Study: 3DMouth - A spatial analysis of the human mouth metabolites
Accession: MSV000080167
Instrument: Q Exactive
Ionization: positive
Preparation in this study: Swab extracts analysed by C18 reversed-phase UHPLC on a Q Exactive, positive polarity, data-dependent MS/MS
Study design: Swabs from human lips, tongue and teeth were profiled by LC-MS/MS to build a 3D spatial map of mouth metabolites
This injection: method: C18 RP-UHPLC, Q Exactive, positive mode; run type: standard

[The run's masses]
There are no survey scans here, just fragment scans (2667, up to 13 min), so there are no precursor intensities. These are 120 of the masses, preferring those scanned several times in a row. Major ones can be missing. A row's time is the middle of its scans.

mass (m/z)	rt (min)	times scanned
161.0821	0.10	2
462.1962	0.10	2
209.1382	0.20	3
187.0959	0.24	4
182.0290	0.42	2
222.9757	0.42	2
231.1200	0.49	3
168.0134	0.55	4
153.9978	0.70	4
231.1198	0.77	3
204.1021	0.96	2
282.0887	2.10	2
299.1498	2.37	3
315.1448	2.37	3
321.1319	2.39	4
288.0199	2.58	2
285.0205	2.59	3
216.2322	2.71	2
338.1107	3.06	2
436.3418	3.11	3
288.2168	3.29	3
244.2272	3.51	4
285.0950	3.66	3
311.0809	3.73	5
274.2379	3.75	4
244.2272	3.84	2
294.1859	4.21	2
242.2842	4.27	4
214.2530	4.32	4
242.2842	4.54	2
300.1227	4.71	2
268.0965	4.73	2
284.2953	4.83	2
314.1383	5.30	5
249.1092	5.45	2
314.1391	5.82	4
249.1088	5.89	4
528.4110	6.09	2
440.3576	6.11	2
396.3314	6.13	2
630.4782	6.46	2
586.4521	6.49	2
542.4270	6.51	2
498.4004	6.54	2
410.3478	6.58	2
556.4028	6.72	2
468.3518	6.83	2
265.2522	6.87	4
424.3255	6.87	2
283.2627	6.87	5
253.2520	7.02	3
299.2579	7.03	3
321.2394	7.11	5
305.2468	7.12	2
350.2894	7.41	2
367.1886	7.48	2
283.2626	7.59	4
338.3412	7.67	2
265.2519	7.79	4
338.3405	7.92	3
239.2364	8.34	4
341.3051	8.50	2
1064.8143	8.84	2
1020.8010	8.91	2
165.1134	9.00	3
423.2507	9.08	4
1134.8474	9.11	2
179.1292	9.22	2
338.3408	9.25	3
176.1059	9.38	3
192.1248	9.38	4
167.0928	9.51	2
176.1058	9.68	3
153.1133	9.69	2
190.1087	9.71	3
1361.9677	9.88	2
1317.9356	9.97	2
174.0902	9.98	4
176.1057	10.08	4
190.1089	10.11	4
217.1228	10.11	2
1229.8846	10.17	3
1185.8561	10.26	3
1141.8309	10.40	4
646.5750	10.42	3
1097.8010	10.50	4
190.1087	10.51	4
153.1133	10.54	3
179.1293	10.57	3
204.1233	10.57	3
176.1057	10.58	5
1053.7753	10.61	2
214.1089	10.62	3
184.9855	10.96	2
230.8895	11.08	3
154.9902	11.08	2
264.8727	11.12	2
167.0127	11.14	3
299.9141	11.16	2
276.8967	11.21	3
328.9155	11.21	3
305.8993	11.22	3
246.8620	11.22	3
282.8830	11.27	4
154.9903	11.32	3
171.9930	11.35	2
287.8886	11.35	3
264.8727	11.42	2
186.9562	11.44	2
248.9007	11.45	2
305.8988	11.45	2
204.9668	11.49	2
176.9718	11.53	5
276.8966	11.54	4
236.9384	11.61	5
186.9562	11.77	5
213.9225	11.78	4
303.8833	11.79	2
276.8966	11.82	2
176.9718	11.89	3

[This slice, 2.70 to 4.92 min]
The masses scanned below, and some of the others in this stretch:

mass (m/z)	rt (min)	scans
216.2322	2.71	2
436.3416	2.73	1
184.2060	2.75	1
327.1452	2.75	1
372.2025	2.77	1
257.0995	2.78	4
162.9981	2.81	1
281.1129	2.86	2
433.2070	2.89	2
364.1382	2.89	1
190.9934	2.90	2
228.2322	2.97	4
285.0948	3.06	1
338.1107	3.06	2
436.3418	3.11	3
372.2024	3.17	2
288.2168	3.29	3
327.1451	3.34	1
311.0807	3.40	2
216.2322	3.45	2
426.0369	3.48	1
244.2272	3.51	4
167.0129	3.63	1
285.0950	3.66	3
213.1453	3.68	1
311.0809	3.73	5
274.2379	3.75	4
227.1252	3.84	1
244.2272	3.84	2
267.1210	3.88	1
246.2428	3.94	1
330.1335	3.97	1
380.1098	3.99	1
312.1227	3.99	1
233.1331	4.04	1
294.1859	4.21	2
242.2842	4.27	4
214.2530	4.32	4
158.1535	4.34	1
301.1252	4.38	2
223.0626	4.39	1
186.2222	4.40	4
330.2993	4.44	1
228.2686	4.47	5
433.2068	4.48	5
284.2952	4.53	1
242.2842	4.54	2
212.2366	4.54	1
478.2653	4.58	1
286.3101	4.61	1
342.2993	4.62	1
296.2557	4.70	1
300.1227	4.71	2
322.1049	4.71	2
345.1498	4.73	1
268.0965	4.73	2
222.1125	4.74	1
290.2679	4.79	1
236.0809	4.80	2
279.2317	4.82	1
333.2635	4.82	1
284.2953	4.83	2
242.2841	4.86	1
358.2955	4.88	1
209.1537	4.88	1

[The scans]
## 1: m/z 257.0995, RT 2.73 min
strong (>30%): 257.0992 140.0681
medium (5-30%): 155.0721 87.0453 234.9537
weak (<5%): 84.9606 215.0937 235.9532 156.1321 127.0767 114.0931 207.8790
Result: Ion formula C10H18NaO6+; adduct and structure open. This ion alone may not settle the call.

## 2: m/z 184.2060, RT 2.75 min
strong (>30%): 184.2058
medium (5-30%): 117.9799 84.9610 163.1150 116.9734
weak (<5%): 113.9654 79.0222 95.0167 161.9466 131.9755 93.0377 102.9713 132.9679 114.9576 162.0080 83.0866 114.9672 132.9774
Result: Fragments with one fitting formula: 83.0866 C6H11+. No formula scored well. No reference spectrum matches.

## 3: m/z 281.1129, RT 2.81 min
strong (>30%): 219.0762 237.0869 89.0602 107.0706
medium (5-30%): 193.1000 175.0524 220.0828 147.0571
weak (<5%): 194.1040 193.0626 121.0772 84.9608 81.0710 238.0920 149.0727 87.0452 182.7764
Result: Candidate ion formulas, none certain: C13H17N2O5+, score 0.69. If right, neutral C13H16N2O5, [M+H]+. Assuming C13H17N2O5+: assigned product ions: 237.0869 C11H13N2O4+, 219.0762 C11H11N2O3+, 193.1000 C10H13N2O2+, 175.0524 C9H7N2O2+, 147.0571 C8H7N2O+, 107.0706 C4H11O3+, 89.0602 C4H9O2+. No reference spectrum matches.

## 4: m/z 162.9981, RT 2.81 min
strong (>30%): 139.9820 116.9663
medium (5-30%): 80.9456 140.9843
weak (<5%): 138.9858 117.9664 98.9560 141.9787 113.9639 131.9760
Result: Reads as inorganic or metal-containing ion.

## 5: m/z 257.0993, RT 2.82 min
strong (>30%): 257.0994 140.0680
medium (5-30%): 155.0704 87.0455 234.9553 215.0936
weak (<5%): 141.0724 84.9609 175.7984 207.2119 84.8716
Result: Tentative composition C10H18NaO6+. This ion alone may not settle the call.

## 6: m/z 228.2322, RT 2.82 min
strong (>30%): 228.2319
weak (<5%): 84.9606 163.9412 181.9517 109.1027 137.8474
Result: Ion formula C14H30NO+; adduct and structure open. This scan alone may not settle the call.

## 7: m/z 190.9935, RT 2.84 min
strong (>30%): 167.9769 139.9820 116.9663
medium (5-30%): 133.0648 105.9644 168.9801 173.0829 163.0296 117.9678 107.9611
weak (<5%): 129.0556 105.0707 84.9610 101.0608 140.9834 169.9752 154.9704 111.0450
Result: Reads as inorganic or metal-containing ion.

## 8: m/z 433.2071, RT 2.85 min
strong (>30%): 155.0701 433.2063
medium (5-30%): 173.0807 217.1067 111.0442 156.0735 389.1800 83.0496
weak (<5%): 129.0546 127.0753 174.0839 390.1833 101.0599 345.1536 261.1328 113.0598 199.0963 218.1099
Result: [M+H]+ of C20H32O10; best candidate, uncertain: 1,4,7,14,17,20-hexaoxacyclohexacosane-8,13,21,26-tetrone, O=C1CCCCC(=O)OCCOCCOC(=O)CCCCC(=O)OCCOCCO1.
Candidates for C20H32O10 [M+H]+, with the chance of each: 1,4,7,14,17,20-hexaoxacyclohexacosane-8,13,21,26-tetrone, O=C1CCCCC(=O)OCCOCCOC(=O)CCCCC(=O)OCCOCCO1, p=0.67; something else, p=0.33
Peak assignments: 83.0496 C5H7O+; 111.0442 C6H7O2+; 127.0753 C7H11O2+; 129.0546 C6H9O3+; 155.0701 C8H11O3+; 173.0807 C8H13O4+; 217.1067 C10H17O5+; 389.1800 C18H29O9+; 433.2063 C20H33O10+ (precursor)

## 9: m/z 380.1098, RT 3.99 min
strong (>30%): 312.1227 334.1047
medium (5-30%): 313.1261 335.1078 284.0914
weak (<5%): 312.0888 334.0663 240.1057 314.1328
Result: Tentative composition C19H19NNaO6+. This ion alone may not settle the call.
Peak assignments: 334.1047 C18H17NNaO4+

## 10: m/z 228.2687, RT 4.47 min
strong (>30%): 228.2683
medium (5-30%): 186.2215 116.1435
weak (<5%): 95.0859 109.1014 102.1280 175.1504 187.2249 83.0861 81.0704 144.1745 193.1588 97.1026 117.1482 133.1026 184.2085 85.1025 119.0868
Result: Ion formula C15H34N+; adduct and structure open. This scan alone may not settle the call.
Peak assignments: 83.0861 C6H11+; 85.1025 C6H13+; 97.1026 C7H13+; 102.1280 C6H16N+; 116.1435 C7H18N+; 144.1745 C9H22N+; 184.2085 C12H26N+; 186.2215 C12H28N+; 228.2683 C15H34N+ (precursor)

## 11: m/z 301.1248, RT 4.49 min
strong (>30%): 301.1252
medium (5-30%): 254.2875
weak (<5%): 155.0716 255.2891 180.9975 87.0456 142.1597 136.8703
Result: Fragments with one fitting formula: 142.1597 C9H20N+, 87.0456 C4H7O2+. No formula scored well. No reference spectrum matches.

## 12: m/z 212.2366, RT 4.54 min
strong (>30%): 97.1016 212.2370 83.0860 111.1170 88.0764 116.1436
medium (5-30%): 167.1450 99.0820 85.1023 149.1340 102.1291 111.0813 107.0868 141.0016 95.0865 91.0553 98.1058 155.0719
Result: Fragments with one fitting formula: 116.1436 C7H18N+, 111.1170 C8H15+, 102.1291 C6H16N+, 97.1016 C7H13+, 85.1023 C6H13+, 83.0860 C6H11+. Candidate ion formulas, none certain: C14H30N+, score 0.30. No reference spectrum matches.

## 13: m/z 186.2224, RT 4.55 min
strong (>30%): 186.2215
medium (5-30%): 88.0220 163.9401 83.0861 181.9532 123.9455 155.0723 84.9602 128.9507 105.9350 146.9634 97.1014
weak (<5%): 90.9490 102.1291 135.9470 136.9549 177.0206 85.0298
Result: Tentative composition C12H28N+. Possibly formed in the source.

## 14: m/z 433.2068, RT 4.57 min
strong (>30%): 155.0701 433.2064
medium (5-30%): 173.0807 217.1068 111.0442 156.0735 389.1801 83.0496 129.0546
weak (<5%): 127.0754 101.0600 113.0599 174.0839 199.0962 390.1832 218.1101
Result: [M+H]+ of C20H32O10; best candidate, uncertain: 1,4,7,14,17,20-hexaoxacyclohexacosane-8,13,21,26-tetrone, O=C1CCCCC(=O)OCCOCCOC(=O)CCCCC(=O)OCCOCCO1. Class: Carboxylic acids and derivatives.
Candidates for C20H32O10 [M+H]+, with the chance of each: 1,4,7,14,17,20-hexaoxacyclohexacosane-8,13,21,26-tetrone, O=C1CCCCC(=O)OCCOCCOC(=O)CCCCC(=O)OCCOCCO1, p=0.67; something else, p=0.33
Peak assignments: 83.0496 C5H7O+; 111.0442 C6H7O2+; 127.0754 C7H11O2+; 129.0546 C6H9O3+; 155.0701 C8H11O3+; 173.0807 C8H13O4+; 217.1068 C10H17O5+; 389.1801 C18H29O9+; 433.2064 C20H33O10+ (precursor)

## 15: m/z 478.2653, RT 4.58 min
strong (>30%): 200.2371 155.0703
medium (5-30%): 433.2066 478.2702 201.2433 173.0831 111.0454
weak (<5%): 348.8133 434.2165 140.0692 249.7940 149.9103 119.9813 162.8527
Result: Ion formula C22H40NO10+; adduct and structure open. This scan alone may not settle the call.
Peak assignments: 111.0454 C6H7O2+; 155.0703 C8H11O3+; 173.0831 C8H13O4+; 200.2371 C13H30N+; 433.2066 C20H33O10+; 478.2702 C22H40NO10+ (precursor)

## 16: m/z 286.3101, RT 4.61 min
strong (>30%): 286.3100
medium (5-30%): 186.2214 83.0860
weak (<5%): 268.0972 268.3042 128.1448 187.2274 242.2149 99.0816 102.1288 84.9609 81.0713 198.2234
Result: Tentative composition C18H40NO+. This scan alone may not settle the call.
Peak assignments: 83.0860 C6H11+; 99.0816 C6H11O+; 102.1288 C6H16N+; 128.1448 C8H18N+; 186.2214 C12H28N+; 286.3100 C18H40NO+ (precursor)

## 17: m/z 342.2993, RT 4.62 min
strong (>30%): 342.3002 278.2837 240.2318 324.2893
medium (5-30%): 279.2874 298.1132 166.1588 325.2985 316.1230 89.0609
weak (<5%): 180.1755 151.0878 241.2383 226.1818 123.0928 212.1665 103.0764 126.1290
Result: C20H40NO3+; most likely C20H39NO3 as [M+H]+. No structure assigned. This scan alone may not settle the call.
Peak assignments: 103.0764 C5H11O2+; 166.1588 C11H20N+; 180.1755 C12H22N+; 212.1665 C12H22NO2+; 226.1818 C13H24NO2+; 240.2318 C15H30NO+; 278.2837 C19H36N+; 324.2893 C20H38NO2+; 342.3002 C20H40NO3+ (precursor)

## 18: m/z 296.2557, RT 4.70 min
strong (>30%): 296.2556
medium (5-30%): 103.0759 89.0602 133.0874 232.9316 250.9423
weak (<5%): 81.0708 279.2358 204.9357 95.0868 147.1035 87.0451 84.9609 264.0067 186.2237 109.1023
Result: Fragments with one fitting formula: 95.0868 C7H11+, 89.0602 C4H9O2+, 87.0451 C4H7O2+, 81.0708 C6H9+. Possible markers: 89.0602 (polyethylene glycol unit). No formula scored well. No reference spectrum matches.

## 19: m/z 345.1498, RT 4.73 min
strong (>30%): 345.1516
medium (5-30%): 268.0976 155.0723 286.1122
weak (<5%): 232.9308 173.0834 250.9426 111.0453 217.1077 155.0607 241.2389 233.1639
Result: Ion formula C14H26NaO8+; adduct and structure open. This ion alone may not settle the call.

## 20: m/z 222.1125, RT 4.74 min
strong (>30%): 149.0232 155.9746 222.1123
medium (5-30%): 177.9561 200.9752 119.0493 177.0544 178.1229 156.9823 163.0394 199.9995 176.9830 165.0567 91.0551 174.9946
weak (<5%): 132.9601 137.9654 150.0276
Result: Tentative composition C12H16NO3+.
Peak assignments: 91.0551 C7H7+; 119.0493 C8H7O+; 149.0232 C8H5O3+; 163.0394 C9H7O3+; 165.0567 C9H9O3+; 177.0544 C10H9O3+; 178.1229 C11H16NO+; 222.1123 C12H16NO3+ (precursor)

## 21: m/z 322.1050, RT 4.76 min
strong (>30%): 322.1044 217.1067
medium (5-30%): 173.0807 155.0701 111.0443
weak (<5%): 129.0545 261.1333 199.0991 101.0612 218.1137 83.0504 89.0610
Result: C17H17NNaO4+; most likely C17H17NO4 as [M+Na]+. No structure assigned. This ion alone may not settle the call.
Peak assignments: 83.0504 C5H7O+; 101.0612 C5H9O2+; 111.0443 C6H7O2+; 322.1044 C17H17NNaO4+ (precursor)

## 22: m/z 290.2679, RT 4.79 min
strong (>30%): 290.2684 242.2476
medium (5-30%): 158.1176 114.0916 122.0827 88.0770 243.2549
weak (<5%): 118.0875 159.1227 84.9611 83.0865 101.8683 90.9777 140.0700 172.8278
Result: C16H36NO3+; most likely C16H35NO3 as [M+H]+. No structure assigned. This scan alone may not settle the call.
Candidates for C16H35NO3 [M+H]+, with the chance of each: N,N-bis(2-hydroxyethyl)dodecan-1-amine oxide, CCCCCCCCCCCC[N+]([O-])(CCO)CCO, p=0.38; something else, p=0.62
Peak assignments: 83.0865 C6H11+; 88.0770 C4H10NO+; 114.0916 C6H12NO+; 118.0875 C5H12NO2+; 122.0827 C4H12NO3+; 158.1176 C8H16NO2+; 242.2476 C15H32NO+; 290.2684 C16H36NO3+ (precursor)

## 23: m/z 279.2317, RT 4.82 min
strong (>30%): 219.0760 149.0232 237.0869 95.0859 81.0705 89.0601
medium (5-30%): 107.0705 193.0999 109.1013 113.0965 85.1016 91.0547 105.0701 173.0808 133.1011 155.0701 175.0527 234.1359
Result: Ion formula C18H31O2+; adduct and structure open. This scan alone may not settle the call.

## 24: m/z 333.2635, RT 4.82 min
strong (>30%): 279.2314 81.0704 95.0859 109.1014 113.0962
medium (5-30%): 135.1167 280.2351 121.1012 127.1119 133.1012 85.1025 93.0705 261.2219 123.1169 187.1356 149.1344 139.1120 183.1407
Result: C18H37O5+; most likely C18H36O5 as [M+H]+. No structure assigned.
Candidates for C18H36O5 [M+H]+, with the chance of each: 9,11,12-trihydroxyoctadecanoic acid, CCCCCCC(O)C(O)CC(O)CCCCCCCC(=O)O, p=0.09; 10,11,12-trihydroxyoctadecanoic acid, CCCCCCC(O)C(O)C(O)CCCCCCCCC(=O)O, p=0.06; 9,10,12-trihydroxyoctadecanoic acid, CCCCCCC(O)CC(O)C(O)CCCCCCCC(=O)O, p=0.05; something else, p=0.80
Peak assignments: 81.0704 C6H9+; 85.1025 C6H13+; 93.0705 C7H9+; 95.0859 C7H11+; 109.1014 C8H13+; 113.0962 C7H13O+; 121.1012 C9H13+; 123.1169 C9H15+; 127.1119 C8H15O+; 133.1012 C10H13+; 135.1167 C10H15+; 139.1120 C9H15O+; 149.1344 C11H17+; 183.1407 C11H19O2+; 187.1356 C10H19O3+; 261.2219 C18H29O+; 279.2314 C18H31O2+

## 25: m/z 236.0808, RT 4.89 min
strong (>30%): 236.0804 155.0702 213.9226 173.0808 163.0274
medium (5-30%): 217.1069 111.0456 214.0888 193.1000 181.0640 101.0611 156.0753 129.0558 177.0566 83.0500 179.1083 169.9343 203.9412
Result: No formula scored well. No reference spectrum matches.

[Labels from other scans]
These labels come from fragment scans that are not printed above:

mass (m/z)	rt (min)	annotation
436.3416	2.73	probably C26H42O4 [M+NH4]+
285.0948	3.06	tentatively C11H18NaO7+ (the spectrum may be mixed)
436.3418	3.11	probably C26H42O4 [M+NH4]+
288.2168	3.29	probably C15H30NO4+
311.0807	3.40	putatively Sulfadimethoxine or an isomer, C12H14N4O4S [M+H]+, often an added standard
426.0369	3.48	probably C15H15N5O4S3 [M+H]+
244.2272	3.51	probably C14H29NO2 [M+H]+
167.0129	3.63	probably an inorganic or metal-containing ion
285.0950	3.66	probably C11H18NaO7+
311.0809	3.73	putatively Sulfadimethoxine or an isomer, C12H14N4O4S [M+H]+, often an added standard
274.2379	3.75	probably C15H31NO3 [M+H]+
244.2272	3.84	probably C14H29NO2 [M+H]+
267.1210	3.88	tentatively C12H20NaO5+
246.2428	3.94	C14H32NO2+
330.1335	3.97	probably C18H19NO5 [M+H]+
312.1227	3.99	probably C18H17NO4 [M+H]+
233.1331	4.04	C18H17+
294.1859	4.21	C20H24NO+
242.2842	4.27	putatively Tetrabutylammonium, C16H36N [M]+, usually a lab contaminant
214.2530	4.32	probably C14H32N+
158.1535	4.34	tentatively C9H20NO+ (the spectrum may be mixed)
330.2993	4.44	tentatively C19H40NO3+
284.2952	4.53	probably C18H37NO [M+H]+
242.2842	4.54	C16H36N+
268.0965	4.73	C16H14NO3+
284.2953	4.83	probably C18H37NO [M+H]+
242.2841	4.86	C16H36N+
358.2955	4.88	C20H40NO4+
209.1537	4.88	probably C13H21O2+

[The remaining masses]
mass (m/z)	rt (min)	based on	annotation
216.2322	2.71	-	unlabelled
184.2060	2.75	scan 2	unlabelled
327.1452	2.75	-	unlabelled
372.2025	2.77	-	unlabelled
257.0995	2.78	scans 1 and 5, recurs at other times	probably C10H18NaO6+ (perhaps background, or a peak's tail)
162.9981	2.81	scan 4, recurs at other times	probably an inorganic or metal-containing ion (perhaps background, or a peak's tail)
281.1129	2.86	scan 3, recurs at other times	unlabelled (perhaps background, or a peak's tail)
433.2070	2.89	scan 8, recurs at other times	tentatively 1,4,7,14,17,20-hexaoxacyclohexacosane-8,13,21,26-tetrone, C20H32O10 [M+H]+, usually a lab contaminant (perhaps background, or a peak's tail)
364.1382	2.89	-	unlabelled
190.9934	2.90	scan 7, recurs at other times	probably an inorganic or metal-containing ion (perhaps background, or a peak's tail)
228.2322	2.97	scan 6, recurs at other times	probably C14H30NO+ (perhaps background, or a peak's tail)
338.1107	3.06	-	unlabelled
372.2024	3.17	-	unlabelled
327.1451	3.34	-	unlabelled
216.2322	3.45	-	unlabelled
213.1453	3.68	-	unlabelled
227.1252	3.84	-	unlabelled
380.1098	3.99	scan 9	tentatively C19H19NNaO6+
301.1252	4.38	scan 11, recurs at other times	unlabelled (perhaps background, or a peak's tail)
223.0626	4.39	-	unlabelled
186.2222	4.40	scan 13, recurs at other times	tentatively C12H28N+ (perhaps background, or a peak's tail)
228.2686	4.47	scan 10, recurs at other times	probably C15H34N+ (perhaps background, or a peak's tail)
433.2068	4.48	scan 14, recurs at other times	tentatively 1,4,7,14,17,20-hexaoxacyclohexacosane-8,13,21,26-tetrone, C20H32O10 [M+H]+, usually a lab contaminant (perhaps background, or a peak's tail)
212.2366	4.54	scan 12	unlabelled
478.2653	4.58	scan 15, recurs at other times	probably C22H40NO10+ (perhaps background, or a peak's tail)
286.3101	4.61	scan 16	tentatively C18H40NO+
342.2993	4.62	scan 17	probably C20H39NO3 [M+H]+
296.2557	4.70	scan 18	unlabelled
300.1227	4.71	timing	probably [M+H]+ of the molecule that gives 322.1049 (C17H17NO4)
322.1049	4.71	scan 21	probably C17H17NO4 [M+Na]+
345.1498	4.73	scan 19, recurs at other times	probably C14H26NaO8+ (perhaps background, or a peak's tail)
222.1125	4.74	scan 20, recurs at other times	tentatively C12H16NO3+ (perhaps background, or a peak's tail)
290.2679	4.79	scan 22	probably C16H35NO3 [M+H]+
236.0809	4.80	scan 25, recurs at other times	unlabelled (perhaps background, or a peak's tail)
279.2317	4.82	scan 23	probably C18H31O2+
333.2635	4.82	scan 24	probably C18H36O5 [M+H]+

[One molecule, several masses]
- At 4.71 min, 2 masses probably come from one molecule, C17H17NO4: 322.1049 [M+Na]+ and 300.1227 [M+H]+.